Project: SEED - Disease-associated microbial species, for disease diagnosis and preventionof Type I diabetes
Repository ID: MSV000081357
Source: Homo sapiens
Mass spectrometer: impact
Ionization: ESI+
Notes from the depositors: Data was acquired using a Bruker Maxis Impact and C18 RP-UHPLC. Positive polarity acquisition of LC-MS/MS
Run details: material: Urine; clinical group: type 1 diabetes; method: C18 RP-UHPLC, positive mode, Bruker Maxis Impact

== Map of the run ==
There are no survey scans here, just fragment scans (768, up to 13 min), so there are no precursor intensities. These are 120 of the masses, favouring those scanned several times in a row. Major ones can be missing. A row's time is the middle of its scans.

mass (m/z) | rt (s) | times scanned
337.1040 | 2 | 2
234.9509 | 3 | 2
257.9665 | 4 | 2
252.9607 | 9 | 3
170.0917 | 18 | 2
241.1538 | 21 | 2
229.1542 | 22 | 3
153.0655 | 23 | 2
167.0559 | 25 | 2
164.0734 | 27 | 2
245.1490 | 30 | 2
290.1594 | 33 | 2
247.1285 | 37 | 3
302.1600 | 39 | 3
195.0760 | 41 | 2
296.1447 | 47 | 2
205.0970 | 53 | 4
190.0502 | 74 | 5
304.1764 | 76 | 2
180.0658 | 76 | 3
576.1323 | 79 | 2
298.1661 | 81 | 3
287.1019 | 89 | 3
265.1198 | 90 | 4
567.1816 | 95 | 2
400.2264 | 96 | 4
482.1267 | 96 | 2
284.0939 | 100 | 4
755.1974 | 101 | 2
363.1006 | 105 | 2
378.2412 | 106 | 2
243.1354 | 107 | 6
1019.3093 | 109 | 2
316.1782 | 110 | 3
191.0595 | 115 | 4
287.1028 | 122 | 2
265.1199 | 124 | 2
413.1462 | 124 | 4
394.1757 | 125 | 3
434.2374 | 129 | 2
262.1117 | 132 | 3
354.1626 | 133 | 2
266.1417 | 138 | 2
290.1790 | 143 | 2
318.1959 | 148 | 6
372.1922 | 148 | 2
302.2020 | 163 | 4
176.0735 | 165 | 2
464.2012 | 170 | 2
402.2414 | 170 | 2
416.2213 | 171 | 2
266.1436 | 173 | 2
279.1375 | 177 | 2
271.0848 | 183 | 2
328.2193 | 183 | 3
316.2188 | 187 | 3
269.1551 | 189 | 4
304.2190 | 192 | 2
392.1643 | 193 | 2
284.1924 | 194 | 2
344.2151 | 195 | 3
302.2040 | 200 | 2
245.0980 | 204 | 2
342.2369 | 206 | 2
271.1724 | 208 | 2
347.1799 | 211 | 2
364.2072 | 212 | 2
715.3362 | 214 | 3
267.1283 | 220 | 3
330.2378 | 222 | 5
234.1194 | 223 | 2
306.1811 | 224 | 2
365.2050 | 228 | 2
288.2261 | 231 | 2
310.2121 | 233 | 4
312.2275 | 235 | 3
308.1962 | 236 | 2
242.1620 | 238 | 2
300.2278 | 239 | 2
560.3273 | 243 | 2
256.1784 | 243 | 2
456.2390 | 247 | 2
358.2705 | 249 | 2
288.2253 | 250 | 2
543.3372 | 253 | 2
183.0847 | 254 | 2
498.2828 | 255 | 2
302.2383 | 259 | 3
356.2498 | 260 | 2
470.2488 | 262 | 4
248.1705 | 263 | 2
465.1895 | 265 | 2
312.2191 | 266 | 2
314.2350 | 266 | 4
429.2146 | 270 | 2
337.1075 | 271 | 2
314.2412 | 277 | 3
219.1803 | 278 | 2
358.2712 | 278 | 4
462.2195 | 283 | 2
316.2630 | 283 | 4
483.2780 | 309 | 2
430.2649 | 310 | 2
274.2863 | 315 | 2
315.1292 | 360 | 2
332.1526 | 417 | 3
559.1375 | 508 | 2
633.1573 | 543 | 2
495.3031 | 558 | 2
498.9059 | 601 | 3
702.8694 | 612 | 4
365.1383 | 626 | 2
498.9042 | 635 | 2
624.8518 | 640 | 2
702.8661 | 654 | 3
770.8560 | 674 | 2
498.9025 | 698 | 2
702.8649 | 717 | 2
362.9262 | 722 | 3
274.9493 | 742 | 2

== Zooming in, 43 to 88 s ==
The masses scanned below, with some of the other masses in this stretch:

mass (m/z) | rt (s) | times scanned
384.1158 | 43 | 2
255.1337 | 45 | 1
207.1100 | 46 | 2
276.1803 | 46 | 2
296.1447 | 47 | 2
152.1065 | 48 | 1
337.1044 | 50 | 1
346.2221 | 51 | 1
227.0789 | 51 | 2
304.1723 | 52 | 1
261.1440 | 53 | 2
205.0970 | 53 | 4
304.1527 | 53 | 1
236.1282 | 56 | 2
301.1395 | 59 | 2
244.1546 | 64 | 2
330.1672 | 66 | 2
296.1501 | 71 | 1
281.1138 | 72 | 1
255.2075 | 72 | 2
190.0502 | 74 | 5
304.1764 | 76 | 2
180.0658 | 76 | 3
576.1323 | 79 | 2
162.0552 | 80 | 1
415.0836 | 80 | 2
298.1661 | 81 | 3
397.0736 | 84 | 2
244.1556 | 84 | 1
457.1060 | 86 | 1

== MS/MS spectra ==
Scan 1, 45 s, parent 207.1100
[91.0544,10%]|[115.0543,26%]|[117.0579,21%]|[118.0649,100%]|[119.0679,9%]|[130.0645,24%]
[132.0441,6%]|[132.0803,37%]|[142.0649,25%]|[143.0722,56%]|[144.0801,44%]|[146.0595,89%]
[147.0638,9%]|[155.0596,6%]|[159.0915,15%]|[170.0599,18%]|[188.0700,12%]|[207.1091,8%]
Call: [M+Na]+ of C9H16N2O2, probably N-[3-(2-oxopyrrolidin-1-yl)propyl]acetamide, CC(=O)NCCCN1CCCC1=O. Another ion of the same compound would help confirm this.
Annotated peaks:
- 91.0544 C7H7+
- 115.0543 C9H7+
- 118.0649 C8H8N+
- 144.0801 C8H11NNa+ (CH5NO2 lost)
- 146.0595 C7H9NNaO+ (C2H7NO lost)
- 207.1091 C9H16N2NaO2+ (precursor)

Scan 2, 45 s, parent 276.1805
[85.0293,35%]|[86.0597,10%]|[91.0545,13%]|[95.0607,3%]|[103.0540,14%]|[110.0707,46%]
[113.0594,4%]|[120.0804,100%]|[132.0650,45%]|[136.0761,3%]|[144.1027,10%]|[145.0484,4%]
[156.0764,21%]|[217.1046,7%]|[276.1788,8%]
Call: Likely the lipid CAR 6:0;O (C13H25NO5, [M+H]+).
Annotated peaks:
- 85.0293 C4H5O2+
- 86.0597 C4H8NO+
- 91.0545 C7H7+
- 103.0540 C8H7+
- 120.0804 C8H10N+
- 132.0650 C5H10NO3+
- 144.1027 C7H14NO2+
- 276.1788 C13H26NO5+ (precursor)

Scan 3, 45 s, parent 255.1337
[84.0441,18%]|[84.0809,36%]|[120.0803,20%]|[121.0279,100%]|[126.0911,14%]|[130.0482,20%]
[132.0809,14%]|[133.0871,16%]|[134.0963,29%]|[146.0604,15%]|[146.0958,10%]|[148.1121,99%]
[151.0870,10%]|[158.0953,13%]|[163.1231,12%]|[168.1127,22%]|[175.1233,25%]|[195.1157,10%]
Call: C12H19N2O4+; most likely C12H18N2O4 as [M+H]+. No structure assigned.
Annotated peaks:
- 84.0441 C4H6NO+
- 84.0809 C5H10N+
- 120.0803 C8H10N+
- 121.0279 C7H5O2+
- 126.0911 C7H12NO+
- 130.0482 C5H8NO3+
- 132.0809 C9H10N+
- 133.0871 C6H13O3+
- 134.0963 C9H12N+
- 146.0604 C9H8NO+
- 146.0958 C10H12N+
- 148.1121 C10H14N+
- 151.0870 C8H11N2O+
- 158.0953 C11H12N+
- 163.1231 C10H15N2+ (C2H4O4 lost)
- 175.1233 C11H15N2+ (CH4O4 lost)
Possible structures for C12H18N2O4 [M+H]+ (probability):
- pyrraline, NC(CCCCn1c(C=O)ccc1CO)C(=O)O: 0.10
- none of these: 0.90

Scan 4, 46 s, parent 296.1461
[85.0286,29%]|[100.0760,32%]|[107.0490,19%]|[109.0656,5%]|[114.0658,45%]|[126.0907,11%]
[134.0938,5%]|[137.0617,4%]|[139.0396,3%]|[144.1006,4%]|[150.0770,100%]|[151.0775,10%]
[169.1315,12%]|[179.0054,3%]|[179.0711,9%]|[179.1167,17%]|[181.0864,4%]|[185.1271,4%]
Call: Ion formula probably C15H22NO5+. A better scan would help confirm this.
Annotated peaks:
- 85.0286 C4H5O2+
- 100.0760 C5H10NO+
- 107.0490 C7H7O+
- 109.0656 C7H9O+
- 126.0907 C7H12NO+
- 137.0617 C8H9O2+
- 150.0770 C5H12NO4+
- 179.0711 C10H11O3+
- 181.0864 C10H13O3+

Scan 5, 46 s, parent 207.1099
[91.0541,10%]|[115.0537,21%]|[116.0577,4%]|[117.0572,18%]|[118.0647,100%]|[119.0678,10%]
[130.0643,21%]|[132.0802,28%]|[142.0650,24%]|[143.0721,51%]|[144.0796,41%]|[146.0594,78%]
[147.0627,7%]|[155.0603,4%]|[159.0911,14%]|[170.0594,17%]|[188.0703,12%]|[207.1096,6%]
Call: [M+Na]+ of C9H16N2O2, probably N-[3-(2-oxopyrrolidin-1-yl)propyl]acetamide, CC(=O)NCCCN1CCCC1=O. Another ion of the same compound would help confirm this.
Annotated peaks:
- 91.0541 C7H7+
- 144.0796 C8H11NNa+ (CH5NO2 lost)
- 146.0594 C7H9NNaO+ (C2H7NO lost)
- 159.0911 C8H12N2Na+ (CH4O2 lost)
- 207.1096 C9H16N2NaO2+ (precursor)

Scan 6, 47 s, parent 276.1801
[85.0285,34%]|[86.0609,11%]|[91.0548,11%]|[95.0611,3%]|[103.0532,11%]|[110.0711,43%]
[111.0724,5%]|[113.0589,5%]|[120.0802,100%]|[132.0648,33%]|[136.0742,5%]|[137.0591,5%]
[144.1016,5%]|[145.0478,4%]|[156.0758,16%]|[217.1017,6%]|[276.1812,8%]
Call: Likely the lipid CAR 6:0;O (C13H25NO5, [M+H]+).
Annotated peaks:
- 85.0285 C4H5O2+
- 86.0609 C4H8NO+
- 91.0548 C7H7+
- 103.0532 C8H7+
- 113.0589 C6H9O2+
- 120.0802 C8H10N+
- 132.0648 C5H10NO3+
- 136.0742 C8H10NO+
- 137.0591 C8H9O2+
- 144.1016 C7H14NO2+
- 145.0478 C6H9O4+
- 276.1812 C13H26NO5+ (precursor)

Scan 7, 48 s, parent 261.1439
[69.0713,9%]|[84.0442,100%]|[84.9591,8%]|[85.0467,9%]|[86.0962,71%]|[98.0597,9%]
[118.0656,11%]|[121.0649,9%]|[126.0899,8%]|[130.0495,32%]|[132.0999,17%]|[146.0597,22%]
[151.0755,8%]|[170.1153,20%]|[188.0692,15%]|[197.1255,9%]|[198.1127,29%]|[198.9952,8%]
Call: Tentatively gamma-Glutamylleucine, CC(C)CC(NC(=O)CCC(N)C(=O)O)C(=O)O or a related isomer (C11H20N2O5, [M+H]+).
Annotated peaks:
- 69.0713 C5H9+
- 84.0442 C4H6NO+
- 86.0962 C5H12N+
- 98.0597 C5H8NO+
- 118.0656 C8H8N+
- 121.0649 C8H9O+
- 126.0899 C7H12NO+
- 130.0495 C5H8NO3+
- 146.0597 C9H8NO+
- 151.0755 C9H11O2+
- 198.1127 C10H16NO3+ (CH5NO2 lost)

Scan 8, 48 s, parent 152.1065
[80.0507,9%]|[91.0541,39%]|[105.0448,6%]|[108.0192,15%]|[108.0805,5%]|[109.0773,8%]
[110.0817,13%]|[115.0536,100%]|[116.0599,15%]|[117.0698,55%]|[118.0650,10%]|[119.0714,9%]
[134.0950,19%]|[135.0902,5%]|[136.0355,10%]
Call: C9H14NO+; most likely C9H13NO as [M+H]+. No structure assigned.

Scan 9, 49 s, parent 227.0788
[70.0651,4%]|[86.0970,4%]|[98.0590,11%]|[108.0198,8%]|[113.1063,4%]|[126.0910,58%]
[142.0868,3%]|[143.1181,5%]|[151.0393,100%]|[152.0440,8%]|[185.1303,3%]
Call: Tentatively Tryptophan, NC(Cc1c[nH]c2ccccc12)C(=O)O (C11H12N2O2, [M+Na]+). Class: Indoles and derivatives. Another ion of the same compound would help confirm this.
Annotated peaks:
- 70.0651 C4H8N+

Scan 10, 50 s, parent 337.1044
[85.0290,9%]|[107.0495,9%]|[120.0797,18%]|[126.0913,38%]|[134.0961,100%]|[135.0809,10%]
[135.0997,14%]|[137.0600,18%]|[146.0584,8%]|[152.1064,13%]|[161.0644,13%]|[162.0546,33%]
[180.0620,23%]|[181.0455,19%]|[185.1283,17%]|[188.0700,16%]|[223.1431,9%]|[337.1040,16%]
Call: Tentative formulas, best first: C16H21N2O2S2+, score 0.27.

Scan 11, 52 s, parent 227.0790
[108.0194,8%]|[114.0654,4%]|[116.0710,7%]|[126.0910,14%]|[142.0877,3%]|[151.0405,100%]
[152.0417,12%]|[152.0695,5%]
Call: Tentatively Tryptophan, NC(Cc1c[nH]c2ccccc12)C(=O)O (C11H12N2O2, [M+Na]+). Another ion of the same compound would help confirm this.
Annotated peaks:
- 116.0710 C5H10NO2+

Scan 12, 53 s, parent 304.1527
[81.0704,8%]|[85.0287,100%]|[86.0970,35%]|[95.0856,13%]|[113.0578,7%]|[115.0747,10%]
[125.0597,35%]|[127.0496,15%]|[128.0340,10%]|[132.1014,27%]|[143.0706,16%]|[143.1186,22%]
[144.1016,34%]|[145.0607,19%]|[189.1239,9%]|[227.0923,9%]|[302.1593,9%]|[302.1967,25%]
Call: C12H22N3O6+; most likely C12H21N3O6 as [M+H]+. No structure assigned.
Annotated peaks:
- 81.0704 C6H9+
- 85.0287 C4H5O2+
- 86.0970 C5H12N+
- 95.0856 C7H11+
- 115.0747 C6H11O2+
- 125.0597 C7H9O2+
- 127.0496 C5H7N2O2+
- 128.0340 C5H6NO3+
- 132.1014 C6H14NO2+
- 143.0706 C7H11O3+
- 143.1186 C7H15N2O+
- 144.1016 C7H14NO2+
- 145.0607 C5H9N2O3+
- 189.1239 C8H17N2O3+
- 227.0923 C11H15O5+ (CH7N3O lost)

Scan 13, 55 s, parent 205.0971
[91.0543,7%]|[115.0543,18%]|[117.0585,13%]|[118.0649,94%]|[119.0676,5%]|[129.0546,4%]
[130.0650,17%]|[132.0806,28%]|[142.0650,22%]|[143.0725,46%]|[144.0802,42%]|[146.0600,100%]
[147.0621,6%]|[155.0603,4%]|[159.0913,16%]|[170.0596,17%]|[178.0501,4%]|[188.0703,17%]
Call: Elutes with scan 9, and together they fit one molecule, C11H12N2O2, as [M+Na]+ there and [M+H]+ here. Neutral formula C11H12N2O2 ([M+H]+); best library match Tryptophan, SMILES c1cccc2c(CC(N)C(=O)O)c[nH]c12.
Annotated peaks:
- 91.0543 C7H7+
- 115.0543 C9H7+ (C2H6N2O2 lost)
- 118.0649 C8H8N+ (piece *c1c[nH]c2ccccc12)
- 130.0650 C9H8N+ indolylmethyl (quinolinium)
- 132.0806 C9H10N+ (piece *Cc1c[nH]c2ccccc12)
- 142.0650 C10H8N+ (CH5NO2 lost)
- 144.0802 C10H10N+ (CH3NO2 lost)
- 146.0600 C9H8NO+ (C2H5NO lost)
- 159.0913 C10H11N2+ tryptophan immonium
- 170.0596 C11H8NO+ (H2O + NH3 lost)
- 188.0703 C11H10NO2+ (NH3 lost)

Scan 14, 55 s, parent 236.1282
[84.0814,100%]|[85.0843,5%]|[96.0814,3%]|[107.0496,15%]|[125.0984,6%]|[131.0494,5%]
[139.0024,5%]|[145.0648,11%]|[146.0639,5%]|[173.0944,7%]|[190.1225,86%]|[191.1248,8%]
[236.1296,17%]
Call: C13H18NO3+; most likely C13H17NO3 as [M+H]+. No structure assigned.
Annotated peaks:
- 84.0814 C5H10N+
- 107.0496 C7H7O+
- 131.0494 C9H7O+
- 145.0648 C10H9O+ (C3H9NO2 lost)
- 173.0944 C12H13O+ (CH5NO2 lost)
- 190.1225 C12H16NO+ (CH2O2 lost)
- 236.1296 C13H18NO3+ (precursor)
Possible structures for C13H17NO3 [M+H]+ (probability):
- 2-(4-hydroxyphenyl)-2-[(2R)-piperidin-2-yl]acetic acid, O=C(O)C(c1ccc(O)cc1)C1CCCCN1: 0.13
- O=C(O)C(c1ccccc1O)C1CCCCN1 (in silico): 0.05
- none of these: 0.82

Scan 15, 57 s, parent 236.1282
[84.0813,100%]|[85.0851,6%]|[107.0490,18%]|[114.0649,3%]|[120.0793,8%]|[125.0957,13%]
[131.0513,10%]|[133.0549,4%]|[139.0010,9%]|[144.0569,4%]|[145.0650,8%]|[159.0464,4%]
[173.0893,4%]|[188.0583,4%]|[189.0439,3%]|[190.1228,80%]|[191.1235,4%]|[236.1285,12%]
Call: C13H18NO3+; most likely C13H17NO3 as [M+H]+. No structure assigned.
Annotated peaks:
- 84.0813 C5H10N+
- 107.0490 C7H7O+
- 120.0793 C8H10N+
- 125.0957 C8H13O+
- 145.0650 C10H9O+ (C3H9NO2 lost)
- 190.1228 C12H16NO+ (CH2O2 lost)
- 236.1285 C13H18NO3+ (precursor)
Possible structures for C13H17NO3 [M+H]+ (probability):
- 2-(4-hydroxyphenyl)-2-[(2R)-piperidin-2-yl]acetic acid, O=C(O)C(c1ccc(O)cc1)C1CCCCN1: 0.13
- O=C(O)C(c1ccccc1O)C1CCCCN1 (in silico): 0.08
- none of these: 0.79

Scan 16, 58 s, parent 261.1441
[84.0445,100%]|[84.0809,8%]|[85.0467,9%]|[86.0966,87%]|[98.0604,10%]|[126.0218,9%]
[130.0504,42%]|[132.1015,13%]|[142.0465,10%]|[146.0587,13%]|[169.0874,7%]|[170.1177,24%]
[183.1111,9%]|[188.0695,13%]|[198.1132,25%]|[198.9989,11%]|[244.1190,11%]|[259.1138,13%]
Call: Likely gamma-Glutamylleucine, CC(C)CC(NC(=O)CCC(N)C(=O)O)C(=O)O or a close isomer (C11H20N2O5, [M+H]+). Class: Carboxylic acids and derivatives.
Annotated peaks:
- 84.0445 C4H6NO+
- 84.0809 C5H10N+
- 86.0966 C5H12N+
- 98.0604 C5H8NO+
- 130.0504 C5H8NO3+
- 132.1015 C6H14NO2+
- 146.0587 C9H8NO+
- 169.0874 C9H13O3+ (C2H8N2O2 lost)
- 170.1177 C9H16NO2+ (C2H5NO3 lost)
- 183.1111 C9H15N2O2+ (C2H6O3 lost)
- 198.1132 C10H16NO3+ (CH5NO2 lost)
- 244.1190 C11H18NO5+ (NH3 lost)
Possible structures for C11H20N2O5 [M+H]+ (probability):
- gamma-Glutamylleucine, CC(C)CC(NC(=O)CCC(N)C(=O)O)C(=O)O: 0.45
- gamma-Glu-Ile, CCC(C)C(NC(=O)CCC(N)C(=O)O)C(=O)O: 0.05
- CC(C)CC(NC(CCC(N)=O)C(=O)O)C(=O)O: 0.04
- Glu-Leu, CC(C)CC(NC(=O)C(N)CCC(=O)O)C(=O)O: 0.03
- none of these: 0.43

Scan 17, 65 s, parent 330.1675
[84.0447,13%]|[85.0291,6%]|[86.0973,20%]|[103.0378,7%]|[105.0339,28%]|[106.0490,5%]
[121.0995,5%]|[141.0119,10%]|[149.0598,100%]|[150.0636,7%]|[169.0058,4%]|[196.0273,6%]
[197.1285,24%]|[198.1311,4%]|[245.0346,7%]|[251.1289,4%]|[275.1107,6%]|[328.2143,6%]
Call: Low-mass fragments fit 106.0490 C3H8NO3+, 103.0378 C4H7O3+, 86.0973 C5H12N+, 85.0291 C4H5O2+. Tentative formulas, best first: C17H25NNaO4+, score 0.11.

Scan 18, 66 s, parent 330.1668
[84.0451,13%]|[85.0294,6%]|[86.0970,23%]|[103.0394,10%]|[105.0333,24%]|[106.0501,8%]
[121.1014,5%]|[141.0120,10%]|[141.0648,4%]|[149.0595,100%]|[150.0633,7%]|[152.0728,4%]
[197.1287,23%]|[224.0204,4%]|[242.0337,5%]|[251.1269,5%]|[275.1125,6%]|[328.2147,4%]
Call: Low-mass fragments fit 86.0970 C5H12N+, 85.0294 C4H5O2+, 84.0451 C4H6NO+.

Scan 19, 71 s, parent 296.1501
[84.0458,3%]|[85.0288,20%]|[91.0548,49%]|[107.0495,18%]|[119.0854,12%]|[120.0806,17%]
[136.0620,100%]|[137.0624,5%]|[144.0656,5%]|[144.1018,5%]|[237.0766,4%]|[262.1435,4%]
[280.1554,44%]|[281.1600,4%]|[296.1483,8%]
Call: Tentative formulas, best first: C15H22NO5+, score 0.71. Assuming C15H22NO5+: assigned ions: 144.1018 C7H14NO2+, 144.0656 C6H10NO3+, 136.0620 C4H10NO4+, 120.0806 C8H10N+, 119.0854 C9H11+, 107.0495 C7H7O+, 91.0548 C7H7+, 85.0288 C4H5O2+.

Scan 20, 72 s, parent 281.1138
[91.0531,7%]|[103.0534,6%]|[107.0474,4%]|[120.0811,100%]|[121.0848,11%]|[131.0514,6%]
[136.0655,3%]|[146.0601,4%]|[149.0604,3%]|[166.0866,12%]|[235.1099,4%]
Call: Tentatively beta-aspartyl-phenylalanine, NC(CC(=O)NC(Cc1ccccc1)C(=O)O)C(=O)O (C13H16N2O5, [M+H]+).
Annotated peaks:
- 91.0531 C7H7+
- 103.0534 C8H7+
- 107.0474 C7H7O+
- 120.0811 C8H10N+
- 166.0866 C9H12NO2+
Possible structures for C13H16N2O5 [M+H]+ (probability):
- beta-aspartyl-phenylalanine, NC(CC(=O)NC(Cc1ccccc1)C(=O)O)C(=O)O: 0.53
- Asp-Phe, NC(CC(=O)O)C(=O)NC(Cc1ccccc1)C(=O)O: 0.06
- none of these: 0.41

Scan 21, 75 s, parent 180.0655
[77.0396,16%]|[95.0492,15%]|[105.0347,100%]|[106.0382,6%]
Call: The ion is C9H10NO3+.
Annotated peaks:
- 77.0396 C6H5+
- 95.0492 C6H7O+ (C3H3NO2 lost)
- 105.0347 C7H5O+ (C2H5NO2 lost)

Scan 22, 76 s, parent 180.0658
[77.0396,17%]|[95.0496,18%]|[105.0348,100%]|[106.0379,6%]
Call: The ion is C9H10NO3+. Class: Benzene and substituted derivatives.
Annotated peaks:
- 77.0396 C6H5+
- 95.0496 C6H7O+ (C3H3NO2 lost)
- 105.0348 C7H5O+ (C2H5NO2 lost)

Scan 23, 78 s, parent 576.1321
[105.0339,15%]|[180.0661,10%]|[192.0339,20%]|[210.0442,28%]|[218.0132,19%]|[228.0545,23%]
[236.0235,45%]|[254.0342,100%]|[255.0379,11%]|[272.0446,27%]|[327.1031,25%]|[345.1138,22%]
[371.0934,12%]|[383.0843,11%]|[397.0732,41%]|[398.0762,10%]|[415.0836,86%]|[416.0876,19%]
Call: Tentative formulas, best first: C30H26NO9S+, score 0.13; C26H26NO14+, score 0.10.

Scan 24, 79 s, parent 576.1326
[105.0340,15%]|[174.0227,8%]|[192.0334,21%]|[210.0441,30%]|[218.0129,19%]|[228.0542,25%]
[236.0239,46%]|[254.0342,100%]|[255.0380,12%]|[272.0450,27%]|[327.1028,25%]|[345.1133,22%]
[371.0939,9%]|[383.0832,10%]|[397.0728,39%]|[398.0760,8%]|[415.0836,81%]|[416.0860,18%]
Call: Tentative formulas, best first: C30H26NO9S+, score 0.13.

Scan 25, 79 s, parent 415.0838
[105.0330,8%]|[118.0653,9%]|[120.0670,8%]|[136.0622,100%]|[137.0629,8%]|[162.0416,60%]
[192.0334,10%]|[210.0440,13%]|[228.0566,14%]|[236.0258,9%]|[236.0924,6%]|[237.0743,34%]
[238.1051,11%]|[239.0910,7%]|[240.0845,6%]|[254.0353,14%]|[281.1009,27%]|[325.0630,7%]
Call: Tentative formulas, best first: C16H19N2O9S+, score 0.17.

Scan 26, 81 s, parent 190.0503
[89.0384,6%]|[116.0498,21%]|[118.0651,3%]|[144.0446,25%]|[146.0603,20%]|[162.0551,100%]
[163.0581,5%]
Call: Putatively Kynurenic acid (C10H7NO3, [M+H]+): O=C(O)c1cc(=O)c2ccccc2[nH]1 Ambiguous: 1-oxo-1,2-dihydroisoquinoline-3-carboxylic acid (O=C(O)c1cc2ccccc2c(=O)[nH]1) fits too.
Annotated peaks:
- 89.0384 C7H5+
- 116.0498 C8H6N+ (C2H2O3 lost)
- 144.0446 C9H6NO+ (CH2O2 lost)
- 162.0551 C9H8NO2+ (CO lost)

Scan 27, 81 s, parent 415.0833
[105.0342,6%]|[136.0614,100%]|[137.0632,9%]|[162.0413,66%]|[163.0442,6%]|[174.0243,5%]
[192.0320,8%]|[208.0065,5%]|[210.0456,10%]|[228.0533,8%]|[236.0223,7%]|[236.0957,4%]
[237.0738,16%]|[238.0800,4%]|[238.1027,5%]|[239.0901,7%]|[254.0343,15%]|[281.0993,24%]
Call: Tentative formulas, best first: C16H19N2O9S+, score 0.13.

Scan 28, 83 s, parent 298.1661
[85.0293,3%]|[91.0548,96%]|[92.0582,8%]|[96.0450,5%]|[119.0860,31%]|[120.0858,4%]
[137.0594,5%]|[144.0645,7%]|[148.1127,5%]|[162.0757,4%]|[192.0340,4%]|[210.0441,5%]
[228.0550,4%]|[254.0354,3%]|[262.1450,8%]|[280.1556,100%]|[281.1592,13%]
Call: C15H24NO5+; most likely C15H23NO5 as [M+H]+. No structure assigned.
Annotated peaks:
- 91.0548 C7H7+
- 96.0450 C5H6NO+
- 119.0860 C9H11+
- 137.0594 C8H9O2+
- 144.0645 C6H10NO3+
- 148.1127 C10H14N+
- 162.0757 C6H12NO4+
- 262.1450 C15H20NO3+ (2 H2O lost)
- 280.1556 C15H22NO4+ (H2O lost)

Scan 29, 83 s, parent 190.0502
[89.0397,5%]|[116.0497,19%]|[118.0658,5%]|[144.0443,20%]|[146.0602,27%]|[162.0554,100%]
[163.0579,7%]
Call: Formula C10H7NO3, ion [M+H]+. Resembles Kynurenic acid (O=C(O)c1cc(=O)c2ccccc2[nH]1) but not peak for peak; possibly an isomer. The spectrum does not separate it from 1-oxo-1,2-dihydroisoquinoline-3-carboxylic acid (O=C(O)c1cc2ccccc2c(=O)[nH]1).
Annotated peaks:
- 89.0397 C7H5+
- 116.0497 C8H6N+ (C2H2O3 lost)
- 144.0443 C9H6NO+ (CH2O2 lost)
- 162.0554 C9H8NO2+ (CO lost)

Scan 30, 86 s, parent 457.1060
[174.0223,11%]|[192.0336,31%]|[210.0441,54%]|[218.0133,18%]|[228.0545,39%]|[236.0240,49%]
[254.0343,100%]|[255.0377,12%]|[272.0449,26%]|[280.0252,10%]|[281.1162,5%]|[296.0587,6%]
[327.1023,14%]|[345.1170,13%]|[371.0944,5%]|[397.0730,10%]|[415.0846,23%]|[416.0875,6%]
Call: Tentative formulas, best first: C16H22N2NaO12+, score 0.10.

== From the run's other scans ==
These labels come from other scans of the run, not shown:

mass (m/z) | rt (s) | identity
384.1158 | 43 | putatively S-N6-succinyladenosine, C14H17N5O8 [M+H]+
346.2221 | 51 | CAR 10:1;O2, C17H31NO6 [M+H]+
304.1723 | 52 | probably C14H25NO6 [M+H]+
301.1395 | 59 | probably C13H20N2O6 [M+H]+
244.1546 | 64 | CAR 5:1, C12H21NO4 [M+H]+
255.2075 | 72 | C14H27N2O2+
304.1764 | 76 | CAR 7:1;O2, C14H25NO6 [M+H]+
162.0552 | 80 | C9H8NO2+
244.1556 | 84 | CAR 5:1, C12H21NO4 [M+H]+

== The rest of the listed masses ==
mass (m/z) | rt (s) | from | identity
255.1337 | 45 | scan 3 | probably C12H18N2O4 [M+H]+
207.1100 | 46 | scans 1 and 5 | likely N-[3-(2-oxopyrrolidin-1-yl)propyl]acetamide, C9H16N2O2 [M+Na]+
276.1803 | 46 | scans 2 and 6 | likely CAR 6:0;O, C13H25NO5 [M+H]+
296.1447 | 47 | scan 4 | tentatively C15H22NO5+
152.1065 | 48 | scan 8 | probably C9H13NO [M+H]+
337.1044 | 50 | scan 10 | not assigned
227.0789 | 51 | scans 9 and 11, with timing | probably [M+Na]+ of the molecule that gives 205.0970 (putatively Tryptophan)
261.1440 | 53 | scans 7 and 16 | likely gamma-Glutamylleucine or an isomer, C11H20N2O5 [M+H]+
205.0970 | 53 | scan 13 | putatively Tryptophan, C11H12N2O2 [M+H]+
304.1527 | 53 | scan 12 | probably C12H21N3O6 [M+H]+
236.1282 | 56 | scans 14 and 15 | probably C13H17NO3 [M+H]+
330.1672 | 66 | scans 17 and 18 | not assigned
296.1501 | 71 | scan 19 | not assigned
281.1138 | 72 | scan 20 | tentatively beta-aspartyl-phenylalanine, C13H16N2O5 [M+H]+
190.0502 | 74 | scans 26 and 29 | putatively Kynurenic acid or an isomer, C10H7NO3 [M+H]+
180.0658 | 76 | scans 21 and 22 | C9H10NO3+
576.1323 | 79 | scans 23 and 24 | not assigned
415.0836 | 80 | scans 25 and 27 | not assigned
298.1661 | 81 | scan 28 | probably C15H23NO5 [M+H]+
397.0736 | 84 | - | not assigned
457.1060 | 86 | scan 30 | not assigned

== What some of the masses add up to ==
- At 53 s, 2 masses probably come from one molecule, putatively Tryptophan (C11H12N2O2): 205.0970 [M+H]+ and 227.0789 [M+Na]+.